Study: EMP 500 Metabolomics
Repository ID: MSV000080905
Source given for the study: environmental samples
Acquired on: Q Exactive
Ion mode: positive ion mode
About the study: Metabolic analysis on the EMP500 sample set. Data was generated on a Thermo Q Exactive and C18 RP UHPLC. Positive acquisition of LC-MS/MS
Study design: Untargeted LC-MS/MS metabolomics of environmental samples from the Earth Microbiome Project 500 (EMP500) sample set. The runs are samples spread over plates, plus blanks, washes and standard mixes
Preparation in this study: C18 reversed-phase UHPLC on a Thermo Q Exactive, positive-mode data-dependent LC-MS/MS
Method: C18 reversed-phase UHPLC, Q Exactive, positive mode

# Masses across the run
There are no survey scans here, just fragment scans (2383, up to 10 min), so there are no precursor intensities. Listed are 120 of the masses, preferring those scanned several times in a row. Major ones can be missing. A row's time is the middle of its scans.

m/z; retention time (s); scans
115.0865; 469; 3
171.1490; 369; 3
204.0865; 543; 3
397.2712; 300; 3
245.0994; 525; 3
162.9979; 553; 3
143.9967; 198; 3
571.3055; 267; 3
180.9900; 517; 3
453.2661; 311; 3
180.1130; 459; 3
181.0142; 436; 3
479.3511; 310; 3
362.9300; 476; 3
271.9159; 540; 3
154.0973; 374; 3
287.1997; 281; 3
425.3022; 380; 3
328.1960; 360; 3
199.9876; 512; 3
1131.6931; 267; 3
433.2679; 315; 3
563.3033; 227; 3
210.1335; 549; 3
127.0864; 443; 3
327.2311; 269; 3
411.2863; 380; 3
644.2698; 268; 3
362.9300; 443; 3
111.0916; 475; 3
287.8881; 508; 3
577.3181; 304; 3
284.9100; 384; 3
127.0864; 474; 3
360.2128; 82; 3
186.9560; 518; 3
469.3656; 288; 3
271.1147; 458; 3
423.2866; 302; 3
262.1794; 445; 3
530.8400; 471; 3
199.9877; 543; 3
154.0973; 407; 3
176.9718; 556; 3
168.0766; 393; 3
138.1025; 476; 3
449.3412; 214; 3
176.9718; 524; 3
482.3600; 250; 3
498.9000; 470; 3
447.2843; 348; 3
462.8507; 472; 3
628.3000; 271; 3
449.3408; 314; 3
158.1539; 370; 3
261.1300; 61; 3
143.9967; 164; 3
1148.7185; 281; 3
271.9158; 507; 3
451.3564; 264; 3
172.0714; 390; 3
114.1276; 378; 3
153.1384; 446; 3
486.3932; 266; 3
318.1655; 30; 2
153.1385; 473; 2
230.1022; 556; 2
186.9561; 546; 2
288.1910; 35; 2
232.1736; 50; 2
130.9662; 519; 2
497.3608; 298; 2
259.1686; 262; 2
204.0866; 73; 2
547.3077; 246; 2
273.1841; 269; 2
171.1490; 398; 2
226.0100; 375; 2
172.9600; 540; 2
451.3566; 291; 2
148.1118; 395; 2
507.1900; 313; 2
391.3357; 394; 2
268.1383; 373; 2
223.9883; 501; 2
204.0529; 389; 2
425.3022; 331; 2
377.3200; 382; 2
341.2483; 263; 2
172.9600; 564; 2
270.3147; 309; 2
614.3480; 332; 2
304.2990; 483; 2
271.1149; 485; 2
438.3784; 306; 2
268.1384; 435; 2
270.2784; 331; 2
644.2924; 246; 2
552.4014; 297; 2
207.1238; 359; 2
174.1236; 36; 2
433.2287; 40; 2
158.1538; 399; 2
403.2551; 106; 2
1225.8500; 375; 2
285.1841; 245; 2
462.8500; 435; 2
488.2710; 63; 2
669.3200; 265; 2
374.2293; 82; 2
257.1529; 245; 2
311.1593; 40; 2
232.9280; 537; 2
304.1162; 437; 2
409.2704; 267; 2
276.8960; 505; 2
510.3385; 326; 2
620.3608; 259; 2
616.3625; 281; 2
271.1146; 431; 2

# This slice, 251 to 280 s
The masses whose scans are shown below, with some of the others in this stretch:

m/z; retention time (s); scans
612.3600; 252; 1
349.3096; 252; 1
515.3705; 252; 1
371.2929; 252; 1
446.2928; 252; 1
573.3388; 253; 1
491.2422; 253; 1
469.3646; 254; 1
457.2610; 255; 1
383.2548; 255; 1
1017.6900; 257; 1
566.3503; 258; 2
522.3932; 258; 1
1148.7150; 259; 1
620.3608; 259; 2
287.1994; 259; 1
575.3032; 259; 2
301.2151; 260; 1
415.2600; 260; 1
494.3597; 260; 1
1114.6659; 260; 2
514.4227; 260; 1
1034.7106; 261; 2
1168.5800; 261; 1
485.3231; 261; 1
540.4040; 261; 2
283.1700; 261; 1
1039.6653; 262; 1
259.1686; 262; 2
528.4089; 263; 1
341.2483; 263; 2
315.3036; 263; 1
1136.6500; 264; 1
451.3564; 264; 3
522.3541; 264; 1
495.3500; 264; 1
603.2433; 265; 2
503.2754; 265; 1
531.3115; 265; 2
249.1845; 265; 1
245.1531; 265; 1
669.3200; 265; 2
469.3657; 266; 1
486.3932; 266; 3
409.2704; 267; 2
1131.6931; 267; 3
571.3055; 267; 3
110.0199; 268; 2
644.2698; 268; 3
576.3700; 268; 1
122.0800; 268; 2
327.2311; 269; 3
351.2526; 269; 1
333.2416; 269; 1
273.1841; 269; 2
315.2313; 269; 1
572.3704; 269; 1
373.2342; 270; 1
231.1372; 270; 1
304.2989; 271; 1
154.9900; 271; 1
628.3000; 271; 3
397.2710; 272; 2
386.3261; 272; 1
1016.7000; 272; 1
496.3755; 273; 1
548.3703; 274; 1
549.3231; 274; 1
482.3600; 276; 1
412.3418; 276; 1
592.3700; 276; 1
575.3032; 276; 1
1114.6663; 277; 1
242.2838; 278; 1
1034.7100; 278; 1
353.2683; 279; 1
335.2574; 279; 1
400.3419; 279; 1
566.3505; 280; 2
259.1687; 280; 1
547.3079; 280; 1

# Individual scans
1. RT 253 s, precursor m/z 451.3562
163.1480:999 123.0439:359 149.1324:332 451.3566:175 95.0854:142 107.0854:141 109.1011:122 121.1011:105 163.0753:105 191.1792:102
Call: Ion formula C31H47O2+; adduct and structure open. Likely class: Prenol lipids.
Annotated peaks:
95.0854: C7H11+
107.0854: C8H11+
109.1011: C8H13+
121.1011: C9H13+
123.0439: C7H7O2+
149.1324: C11H17+
163.0753: C10H11O2+
163.1480: C12H19+
191.1792: C14H23+
451.3566: C31H47O2+ (precursor)

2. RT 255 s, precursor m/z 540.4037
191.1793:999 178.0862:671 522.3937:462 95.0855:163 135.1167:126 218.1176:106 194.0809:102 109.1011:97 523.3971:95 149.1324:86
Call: The ion is best explained as C34H54NO4+.
Annotated peaks:
95.0855: C7H11+
109.1011: C8H13+
135.1167: C10H15+
149.1324: C11H17+
178.0862: C10H12NO2+
191.1793: C14H23+
194.0809: C10H12NO3+
218.1176: C13H16NO2+
522.3937: C34H52NO3+

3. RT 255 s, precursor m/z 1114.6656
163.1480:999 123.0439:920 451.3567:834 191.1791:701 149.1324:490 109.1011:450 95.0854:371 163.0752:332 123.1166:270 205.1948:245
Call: Ion C62H100NO12S2+, likely [2M+NH4]+ of C31H48O6S; structure open. This ion alone may not settle the call.
Annotated peaks:
95.0854: C7H11+
109.1011: C8H13+
123.0439: C7H7O2+
123.1166: C9H15+
149.1324: C11H17+
163.0752: C10H11O2+
163.1480: C12H19+
191.1791: C14H23+
205.1948: C15H25+
451.3567: C31H47O2+

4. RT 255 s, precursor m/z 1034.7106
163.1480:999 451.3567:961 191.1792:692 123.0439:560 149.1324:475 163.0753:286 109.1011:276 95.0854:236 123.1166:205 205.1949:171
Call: Ion formula probably C58H100NO14+.
Annotated peaks:
95.0854: C7H11+
109.1011: C8H13+
123.0439: C7H7O2+
123.1166: C9H15+
149.1324: C11H17+
163.0753: C10H11O2+
163.1480: C12H19+
191.1792: C14H23+
205.1949: C15H25+
451.3567: C31H47O2+

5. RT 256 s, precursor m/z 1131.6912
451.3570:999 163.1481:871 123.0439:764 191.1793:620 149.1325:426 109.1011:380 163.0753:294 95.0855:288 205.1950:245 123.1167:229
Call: Small ions: 163.1481 C12H19+, 149.1325 C11H17+, 123.1167 C9H15+, 109.1011 C8H13+, 95.0855 C7H11+. No formula scored well. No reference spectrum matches.

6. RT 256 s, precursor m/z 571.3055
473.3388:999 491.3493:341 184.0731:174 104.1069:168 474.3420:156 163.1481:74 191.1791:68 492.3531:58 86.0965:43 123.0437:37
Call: Ion C31H48NaO6S+, likely [M+Na]+ of C31H48O6S; structure open.
Annotated peaks:
163.1481: C12H19+
191.1791: C14H23+
473.3388: C31H46NaO2+
491.3493: C31H48NaO3+
Chance of each structure for C31H48O6S [M+Na]+:
halisulfate 1, CC(=CCc1cc(O)ccc1O)CCCC(C)C(CC1C(C)=CCC2C(C)(C)CCCC12C)OS(=O)(=O)O, p=0.19
something else, p=0.81

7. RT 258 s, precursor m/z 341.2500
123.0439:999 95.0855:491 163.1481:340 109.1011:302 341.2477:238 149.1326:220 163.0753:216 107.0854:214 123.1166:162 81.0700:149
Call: Small ions: 163.1481 C12H19+, 149.1326 C11H17+, 123.1166 C9H15+, 109.1011 C8H13+, 107.0854 C8H11+, 95.0855 C7H11+, 81.0700 C6H9+. Tentative formulas, best first: C20H37O2S+, score 0.42. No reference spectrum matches.

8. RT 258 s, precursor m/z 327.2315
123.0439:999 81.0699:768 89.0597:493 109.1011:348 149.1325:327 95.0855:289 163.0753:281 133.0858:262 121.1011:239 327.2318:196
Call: Ion formula C22H31O2+; adduct and structure open. Likely class: Prenol lipids.
Annotated peaks:
81.0699: C6H9+
95.0855: C7H11+
109.1011: C8H13+
121.1011: C9H13+
123.0439: C7H7O2+
149.1325: C11H17+
163.0753: C10H11O2+
327.2318: C22H31O2+ (precursor)

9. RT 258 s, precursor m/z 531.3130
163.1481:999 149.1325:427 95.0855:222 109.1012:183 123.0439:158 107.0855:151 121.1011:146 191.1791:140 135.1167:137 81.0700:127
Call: Appears at about the same time as scan 3, and together they fit one molecule, C31H48O6S, as [2M+NH4]+ there and [M+H-H2O]+ here. The ion is then C31H47O5S+.
Annotated peaks:
81.0700: C6H9+
95.0855: C7H11+
107.0855: C8H11+
109.1012: C8H13+
121.1011: C9H13+
123.0439: C7H7O2+
135.1167: C10H15+
149.1325: C11H17+
163.1481: C12H19+
191.1791: C14H23+

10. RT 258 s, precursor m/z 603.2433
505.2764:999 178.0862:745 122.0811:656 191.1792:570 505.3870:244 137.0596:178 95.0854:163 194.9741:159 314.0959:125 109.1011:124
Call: Small ions: 122.0811 C4H12NO3+, 109.1011 C8H13+, 95.0854 C7H11+. No formula scored well. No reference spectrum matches.

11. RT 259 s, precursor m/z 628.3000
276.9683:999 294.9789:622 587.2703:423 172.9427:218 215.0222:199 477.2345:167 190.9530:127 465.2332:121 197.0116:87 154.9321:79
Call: Ion formula probably C29H48NaO13+. The selected precursor is its M+1 isotope peak.

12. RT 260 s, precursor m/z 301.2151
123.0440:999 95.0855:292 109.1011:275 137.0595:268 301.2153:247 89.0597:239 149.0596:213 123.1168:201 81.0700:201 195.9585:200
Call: Ion formula probably C20H29O2+.
Annotated peaks:
81.0700: C6H9+
95.0855: C7H11+
109.1011: C8H13+
123.0440: C7H7O2+
123.1168: C9H15+
137.0595: C8H9O2+
149.0596: C9H9O2+
301.2153: C20H29O2+ (precursor)

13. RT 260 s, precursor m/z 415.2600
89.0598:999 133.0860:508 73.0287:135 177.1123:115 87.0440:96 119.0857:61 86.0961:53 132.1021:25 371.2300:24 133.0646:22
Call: Small ions: 133.0860 C6H13O3+, 119.0857 C9H11+, 89.0598 C4H9O2+, 87.0440 C4H7O2+, 86.0961 C5H12N+, 73.0287 C3H5O2+. Often a marker: 133.0860 (polyethylene glycol unit), 89.0598 (polyethylene glycol unit); isomers are possible. No formula scored well. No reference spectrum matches.

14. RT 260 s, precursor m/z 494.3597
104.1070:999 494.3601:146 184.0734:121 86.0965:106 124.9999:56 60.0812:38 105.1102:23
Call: Lipid LPC O-17:1 (C25H52NO6P, [M+H]+); chains and positions are not fixed.
Annotated peaks:
86.0965: C5H12N+
104.1070: C5H14NO+
124.9999: C2H6O4P+
184.0734: C5H15NO4P+
494.3601: C25H53NO6P+ (precursor)

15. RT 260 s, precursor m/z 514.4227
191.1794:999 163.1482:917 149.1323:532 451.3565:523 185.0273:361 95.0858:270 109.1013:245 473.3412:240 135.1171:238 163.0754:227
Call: Small ions: 163.1482 C12H19+, 149.1323 C11H17+, 135.1171 C10H15+, 109.1013 C8H13+, 95.0858 C7H11+. Tentative formulas, best first: C33H56NO3+, score 0.22. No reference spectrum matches.

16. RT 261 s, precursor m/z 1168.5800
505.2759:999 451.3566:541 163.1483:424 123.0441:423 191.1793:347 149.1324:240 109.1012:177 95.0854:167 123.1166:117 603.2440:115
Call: Small ions: 163.1483 C12H19+, 149.1324 C11H17+, 123.1166 C9H15+, 123.0441 C7H7O2+, 109.1012 C8H13+, 95.0854 C7H11+. No formula scored well. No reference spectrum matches.

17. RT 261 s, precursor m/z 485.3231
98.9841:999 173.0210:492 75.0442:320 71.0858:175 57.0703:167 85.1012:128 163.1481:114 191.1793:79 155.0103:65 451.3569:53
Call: A weak lead: LPG O-17:0, C23H49O8P, [M+H]+.
Annotated peaks:
57.0703: C4H9+
71.0858: C5H11+
75.0442: C3H7O2+
85.1012: C6H13+
98.9841: H4O4P+
155.0103: C3H8O5P+
163.1481: C12H19+
173.0210: C3H10O6P+
191.1793: C14H23+

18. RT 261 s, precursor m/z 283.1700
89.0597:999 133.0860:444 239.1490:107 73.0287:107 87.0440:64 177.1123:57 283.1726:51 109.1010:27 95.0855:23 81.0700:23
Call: Small ions: 133.0860 C6H13O3+, 89.0597 C4H9O2+, 87.0440 C4H7O2+, 73.0287 C3H5O2+. Often a marker: 133.0860 (polyethylene glycol unit), 89.0597 (polyethylene glycol unit); isomers are possible. No formula scored well. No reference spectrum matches.

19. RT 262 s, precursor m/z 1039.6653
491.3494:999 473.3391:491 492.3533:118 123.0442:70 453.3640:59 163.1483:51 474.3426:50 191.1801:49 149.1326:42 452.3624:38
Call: A weak lead: LPC 18:2, C26H50NO7P, [2M+H]+. This ion alone may not settle the call.
Annotated peaks:
123.0442: C7H7O2+
149.1326: C11H17+
163.1483: C12H19+
191.1801: C14H23+

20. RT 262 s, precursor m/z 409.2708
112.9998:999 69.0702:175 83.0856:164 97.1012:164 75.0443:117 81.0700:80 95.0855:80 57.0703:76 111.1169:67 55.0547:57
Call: Ion C20H42O6P+, likely [M+H]+ of C20H41O6P; structure open.
Annotated peaks:
55.0547: C4H7+
57.0703: C4H9+
69.0702: C5H9+
75.0443: C3H7O2+
81.0700: C6H9+
83.0856: C6H11+
95.0855: C7H11+
97.1012: C7H13+
111.1169: C8H15+
112.9998: CH6O4P+
Chance of each structure for C20H41O6P [M+H]+:
CCCCCCCCCCCCCCCC1OCC(COP(=O)(O)OC)O1 (in silico), p=0.19
something else, p=0.81

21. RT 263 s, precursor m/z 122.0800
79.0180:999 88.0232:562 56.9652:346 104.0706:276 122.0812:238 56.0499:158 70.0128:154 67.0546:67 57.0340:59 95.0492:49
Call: Precursor loses H2O to 104.0706. Small ions: 104.0706 C4H10NO2+, 56.0499 C3H6N+. No formula scored well. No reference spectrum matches.

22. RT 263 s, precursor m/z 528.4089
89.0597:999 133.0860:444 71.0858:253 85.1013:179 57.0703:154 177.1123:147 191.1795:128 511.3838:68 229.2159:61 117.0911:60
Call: [M+NH4]+ of C26H54O9; probably CCCCCCCCCCOCCOCCOCCOCCOCCOCCOCCOCCO or a near isomer. Likely class: Organooxygen compounds.
Annotated peaks:
57.0703: C4H9+
71.0858: C5H11+
85.1013: C6H13+
89.0597: C4H9O2+
117.0911: C6H13O2+
133.0860: C6H13O3+
177.1123: C8H17O4+
191.1795: C14H23+
229.2159: C14H29O2+
511.3838: C26H55O9+

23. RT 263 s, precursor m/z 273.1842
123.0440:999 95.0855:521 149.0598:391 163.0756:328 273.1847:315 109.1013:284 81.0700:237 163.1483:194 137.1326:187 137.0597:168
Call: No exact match. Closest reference: bakuchiol, C=CC(C)(C=Cc1ccc(O)cc1)CCC=C(C)C ([M+H]+ 257.1900), shifted by +15.9949 (+O). Likely C18H24O2, observed as [M+H]+. Probably an extra oxygen (hydroxylated or oxidized form); the site is not known. The scaffold is a hypothesis.
Annotated peaks:
81.0700: C6H9+
95.0855: C7H11+
109.1013: C8H13+
123.0440: C7H7O2+
137.0597: C8H9O2+
137.1326: C10H17+
149.0598: C9H9O2+
163.0756: C10H11O2+
163.1483: C12H19+
273.1847: C18H25O2+ (precursor)

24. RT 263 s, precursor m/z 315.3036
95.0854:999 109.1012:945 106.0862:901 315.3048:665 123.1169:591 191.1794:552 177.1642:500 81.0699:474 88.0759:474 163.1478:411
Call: Ion formula C23H39+; adduct and structure open.
Annotated peaks:
81.0699: C6H9+
95.0854: C7H11+
109.1012: C8H13+
123.1169: C9H15+
163.1478: C12H19+
177.1642: C13H21+
191.1794: C14H23+
315.3048: C23H39+ (precursor)

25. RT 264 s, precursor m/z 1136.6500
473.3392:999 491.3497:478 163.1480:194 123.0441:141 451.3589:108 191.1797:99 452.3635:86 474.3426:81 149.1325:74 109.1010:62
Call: Small ions: 163.1480 C12H19+, 149.1325 C11H17+, 123.0441 C7H7O2+, 109.1010 C8H13+. No formula scored well. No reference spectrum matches.

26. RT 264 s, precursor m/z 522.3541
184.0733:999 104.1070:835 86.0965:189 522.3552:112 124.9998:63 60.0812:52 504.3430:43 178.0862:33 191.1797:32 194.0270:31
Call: Lipid: LPC 18:1 (C26H52NO7P, [M+H]+).
Annotated peaks:
60.0812: C3H10N+
86.0965: C5H12N+
104.1070: C5H14NO+
124.9998: C2H6O4P+
184.0733: C5H15NO4P+
504.3430: C26H51NO6P+
522.3552: C26H53NO7P+ (precursor)

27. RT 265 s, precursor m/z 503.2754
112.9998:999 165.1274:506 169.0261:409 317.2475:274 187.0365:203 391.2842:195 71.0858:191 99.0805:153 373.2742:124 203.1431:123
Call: Tentative formulas, best first: C25H44O8P+, score 0.81; C30H40NaO5+, score 0.17. The first would be C25H43O8P as [M+H]+. Assuming C25H44O8P+: peaks explained: 391.2842 C24H39O4+, 373.2742 C24H37O3+, 317.2475 C21H33O2+, 203.1431 C14H19O+, 187.0365 C4H12O6P+, 169.0261 C4H10O5P+, 165.1274 C11H17O+, 112.9998 CH6O4P+, 99.0805 C6H11O+, 71.0858 C5H11+. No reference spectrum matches.

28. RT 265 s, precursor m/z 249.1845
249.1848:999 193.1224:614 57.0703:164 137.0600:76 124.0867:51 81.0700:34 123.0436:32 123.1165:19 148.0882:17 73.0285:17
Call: [M+H]+ of C16H24O2, probably 3',5'-Bis(tert-butyl)-4'-hydroxyacetophenone, CC(=O)c1cc(C(C)(C)C)c(O)c(C(C)(C)C)c1.
Annotated peaks:
57.0703: C4H9+ (*C(C)(C)C)
81.0700: C6H9+
123.0436: C7H7O2+
137.0600: C8H9O2+
193.1224: C12H17O2+ (*c1cc(C(C)=O)cc(C(C)(C)C)c1O)
249.1848: C16H25O2+ (precursor)
Chance of each structure for C16H24O2 [M+H]+:
3',5'-Bis(tert-butyl)-4'-hydroxyacetophenone, CC(=O)c1cc(C(C)(C)C)c(O)c(C(C)(C)C)c1, p=0.74
1-(3,5-ditert-butyl-2-hydroxyphenyl)ethanone, CC(=O)c1cc(C(C)(C)C)cc(C(C)(C)C)c1O, p=0.03
7-tert-butyl-2,2,8-trimethyl-3,4-dihydrochromen-6-ol, Cc1c2c(cc(O)c1C(C)(C)C)CCC(C)(C)O2, p=0.03
something else, p=0.20

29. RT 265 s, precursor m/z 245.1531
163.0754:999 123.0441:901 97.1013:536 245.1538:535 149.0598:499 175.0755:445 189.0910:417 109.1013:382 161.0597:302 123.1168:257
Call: Ion formula C16H21O2+; adduct and structure open.
Annotated peaks:
97.1013: C7H13+
109.1013: C8H13+
123.0441: C7H7O2+
123.1168: C9H15+
149.0598: C9H9O2+
161.0597: C10H9O2+
163.0754: C10H11O2+
175.0755: C11H11O2+
189.0910: C12H13O2+
245.1538: C16H21O2+ (precursor)

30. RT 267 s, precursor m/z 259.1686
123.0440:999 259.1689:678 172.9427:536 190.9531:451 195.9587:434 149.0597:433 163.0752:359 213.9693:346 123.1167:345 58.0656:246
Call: Ion formula probably C17H23O2+.
Annotated peaks:
123.0440: C7H7O2+
123.1167: C9H15+
149.0597: C9H9O2+
163.0752: C10H11O2+
259.1689: C17H23O2+ (precursor)

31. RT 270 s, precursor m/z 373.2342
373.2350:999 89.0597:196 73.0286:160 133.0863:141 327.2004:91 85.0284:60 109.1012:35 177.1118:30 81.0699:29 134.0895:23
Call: Ion formula probably C21H34NaO4+. A better scan would help confirm this.
Annotated peaks:
73.0286: C3H5O2+
81.0699: C6H9+
85.0284: C4H5O2+
109.1012: C8H13+
373.2350: C21H34NaO4+ (precursor)

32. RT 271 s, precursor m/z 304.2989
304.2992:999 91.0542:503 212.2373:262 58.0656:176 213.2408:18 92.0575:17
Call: [M]+ of C21H38N; probably Benzododecinium, CCCCCCCCCCCC[N+](C)(C)Cc1ccccc1 or a near isomer. Likely class: Benzene and substituted derivatives.
Annotated peaks:
58.0656: C3H8N+
91.0542: C7H7+
212.2373: C14H30N+
304.2992: C21H38N+ (precursor)

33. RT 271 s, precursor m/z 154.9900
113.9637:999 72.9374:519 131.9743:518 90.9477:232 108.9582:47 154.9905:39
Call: Likely inorganic or metal-containing ion.

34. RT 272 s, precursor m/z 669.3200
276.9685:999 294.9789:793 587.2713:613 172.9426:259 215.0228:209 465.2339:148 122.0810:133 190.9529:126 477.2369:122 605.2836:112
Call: Small ions: 122.0810 C4H12NO3+. No formula scored well. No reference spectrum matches.

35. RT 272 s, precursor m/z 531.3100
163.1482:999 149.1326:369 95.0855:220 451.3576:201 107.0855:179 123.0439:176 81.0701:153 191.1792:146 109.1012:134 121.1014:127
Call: This mass peaks at the same time as that of scan 3, and the two masses fit one molecule, C31H48O6S, as [2M+NH4]+ there and [M+H-H2O]+ here. The ion is then C31H47O5S+.
Annotated peaks:
81.0701: C6H9+
95.0855: C7H11+
107.0855: C8H11+
109.1012: C8H13+
121.1014: C9H13+
123.0439: C7H7O2+
149.1326: C11H17+
163.1482: C12H19+
191.1792: C14H23+
451.3576: C31H47O2+

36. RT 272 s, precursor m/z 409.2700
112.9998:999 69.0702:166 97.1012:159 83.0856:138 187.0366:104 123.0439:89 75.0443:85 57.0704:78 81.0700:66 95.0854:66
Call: Ion C20H42O6P+, likely [M+H]+ of C20H41O6P; structure open.
Annotated peaks:
57.0704: C4H9+
69.0702: C5H9+
75.0443: C3H7O2+
81.0700: C6H9+
83.0856: C6H11+
95.0854: C7H11+
97.1012: C7H13+
112.9998: CH6O4P+
123.0439: C7H7O2+
187.0366: C4H12O6P+
Chance of each structure for C20H41O6P [M+H]+:
CCCCCCCCCCCCCCCC1OCC(COP(=O)(O)OC)O1 (in silico), p=0.19
something else, p=0.81

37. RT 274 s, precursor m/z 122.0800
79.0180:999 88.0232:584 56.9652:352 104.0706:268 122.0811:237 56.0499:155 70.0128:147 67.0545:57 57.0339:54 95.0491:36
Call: Precursor loses H2O to 104.0706. Small ions: 104.0706 C4H10NO2+, 56.0499 C3H6N+. No formula scored well. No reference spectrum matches.

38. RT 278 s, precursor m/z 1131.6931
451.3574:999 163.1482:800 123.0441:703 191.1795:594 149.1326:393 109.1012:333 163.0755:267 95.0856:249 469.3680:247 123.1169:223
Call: Small ions: 163.1482 C12H19+, 149.1326 C11H17+, 123.1169 C9H15+, 123.0441 C7H7O2+, 109.1012 C8H13+, 95.0856 C7H11+. No formula scored well. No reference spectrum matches.

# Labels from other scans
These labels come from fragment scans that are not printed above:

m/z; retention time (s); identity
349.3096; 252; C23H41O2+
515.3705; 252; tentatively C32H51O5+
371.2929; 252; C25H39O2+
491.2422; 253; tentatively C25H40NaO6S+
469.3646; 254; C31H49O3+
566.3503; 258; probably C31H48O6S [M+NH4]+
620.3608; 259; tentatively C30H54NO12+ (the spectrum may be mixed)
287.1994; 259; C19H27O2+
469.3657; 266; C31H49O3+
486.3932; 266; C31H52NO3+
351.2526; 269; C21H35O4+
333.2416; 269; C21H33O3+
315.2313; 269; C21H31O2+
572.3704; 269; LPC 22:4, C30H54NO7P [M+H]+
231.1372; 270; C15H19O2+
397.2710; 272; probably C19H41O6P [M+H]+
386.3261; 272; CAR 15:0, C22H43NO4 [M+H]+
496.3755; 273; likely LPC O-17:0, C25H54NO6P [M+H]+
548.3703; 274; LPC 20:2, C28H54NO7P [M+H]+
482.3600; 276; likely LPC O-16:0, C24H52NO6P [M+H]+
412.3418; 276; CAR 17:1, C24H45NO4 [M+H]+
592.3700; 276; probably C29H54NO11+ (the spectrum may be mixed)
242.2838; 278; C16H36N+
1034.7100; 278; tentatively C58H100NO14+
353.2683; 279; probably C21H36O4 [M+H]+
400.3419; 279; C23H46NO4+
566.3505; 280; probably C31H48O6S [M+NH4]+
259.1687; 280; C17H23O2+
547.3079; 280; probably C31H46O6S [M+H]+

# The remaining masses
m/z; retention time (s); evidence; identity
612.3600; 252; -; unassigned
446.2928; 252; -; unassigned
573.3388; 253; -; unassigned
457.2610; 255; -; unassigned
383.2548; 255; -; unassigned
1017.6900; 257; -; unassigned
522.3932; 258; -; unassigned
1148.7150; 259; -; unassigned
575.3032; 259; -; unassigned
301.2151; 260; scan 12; tentatively C20H29O2+
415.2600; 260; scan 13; unassigned
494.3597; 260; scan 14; LPC O-17:1, C25H52NO6P [M+H]+
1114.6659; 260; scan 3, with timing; probably [2M+NH4]+ of the molecule that gives 566.3503 (C31H48O6S)
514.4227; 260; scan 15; unassigned
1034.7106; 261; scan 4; tentatively C58H100NO14+
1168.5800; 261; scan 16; unassigned
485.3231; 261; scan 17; tentatively LPG O-17:0, C23H49O8P [M+H]+
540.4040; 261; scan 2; C34H54NO4+
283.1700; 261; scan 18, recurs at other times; unassigned (perhaps background, or a peak's tail)
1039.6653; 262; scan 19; tentatively LPC 18:2, C26H50NO7P [2M+H]+
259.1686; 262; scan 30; tentatively C17H23O2+
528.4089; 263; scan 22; likely CCCCCCCCCCOCCOCCOCCOCCOCCOCCOCCOCCO or an isomer, C26H54O9 [M+NH4]+, usually a lab contaminant
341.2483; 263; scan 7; unassigned
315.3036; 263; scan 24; C23H39+
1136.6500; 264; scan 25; unassigned
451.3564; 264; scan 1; C31H47O2+
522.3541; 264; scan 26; LPC 18:1, C26H52NO7P [M+H]+
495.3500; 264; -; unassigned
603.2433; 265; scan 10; unassigned
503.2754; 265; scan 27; unassigned
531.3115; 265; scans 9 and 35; tentatively C31H47O5S+
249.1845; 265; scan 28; likely 3',5'-Bis(tert-butyl)-4'-hydroxyacetophenone, C16H24O2 [M+H]+, usually a lab contaminant
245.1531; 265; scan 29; C16H21O2+
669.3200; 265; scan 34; unassigned
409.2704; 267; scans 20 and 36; probably C20H41O6P [M+H]+
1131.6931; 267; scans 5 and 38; unassigned
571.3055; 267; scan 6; probably C31H48O6S [M+Na]+
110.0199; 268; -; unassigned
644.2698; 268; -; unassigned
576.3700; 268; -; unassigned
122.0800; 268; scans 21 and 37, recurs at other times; unassigned (perhaps background, or a peak's tail)
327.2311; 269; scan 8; C22H31O2+
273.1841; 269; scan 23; probably C18H24O2 [M+H]+
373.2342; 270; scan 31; tentatively C21H34NaO4+
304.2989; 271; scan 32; likely Benzododecinium or an isomer, C21H38N [M]+, usually a lab contaminant
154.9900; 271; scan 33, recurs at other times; probably an inorganic or metal-containing ion (perhaps background, or a peak's tail)
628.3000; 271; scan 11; perhaps an isotope peak of C29H48NaO13+
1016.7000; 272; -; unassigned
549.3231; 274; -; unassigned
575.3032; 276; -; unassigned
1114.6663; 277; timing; probably [2M+NH4]+ of the molecule that gives 566.3505 (C31H48O6S)
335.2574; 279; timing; probably [M+H-H2O]+ of the molecule that gives 353.2683 (C21H36O4)

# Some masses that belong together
- At 258 s, 2 masses probably come from one molecule, C31H48O6S: 566.3503 [M+NH4]+ and 1114.6659 [2M+NH4]+.
- At 279 s, 2 masses probably come from one molecule, C21H36O4: 353.2683 [M+H]+ and 335.2574 [M+H-H2O]+.
- At 280 s, 2 masses probably come from one molecule, C31H48O6S: 566.3505 [M+NH4]+ and 1114.6663 [2M+NH4]+.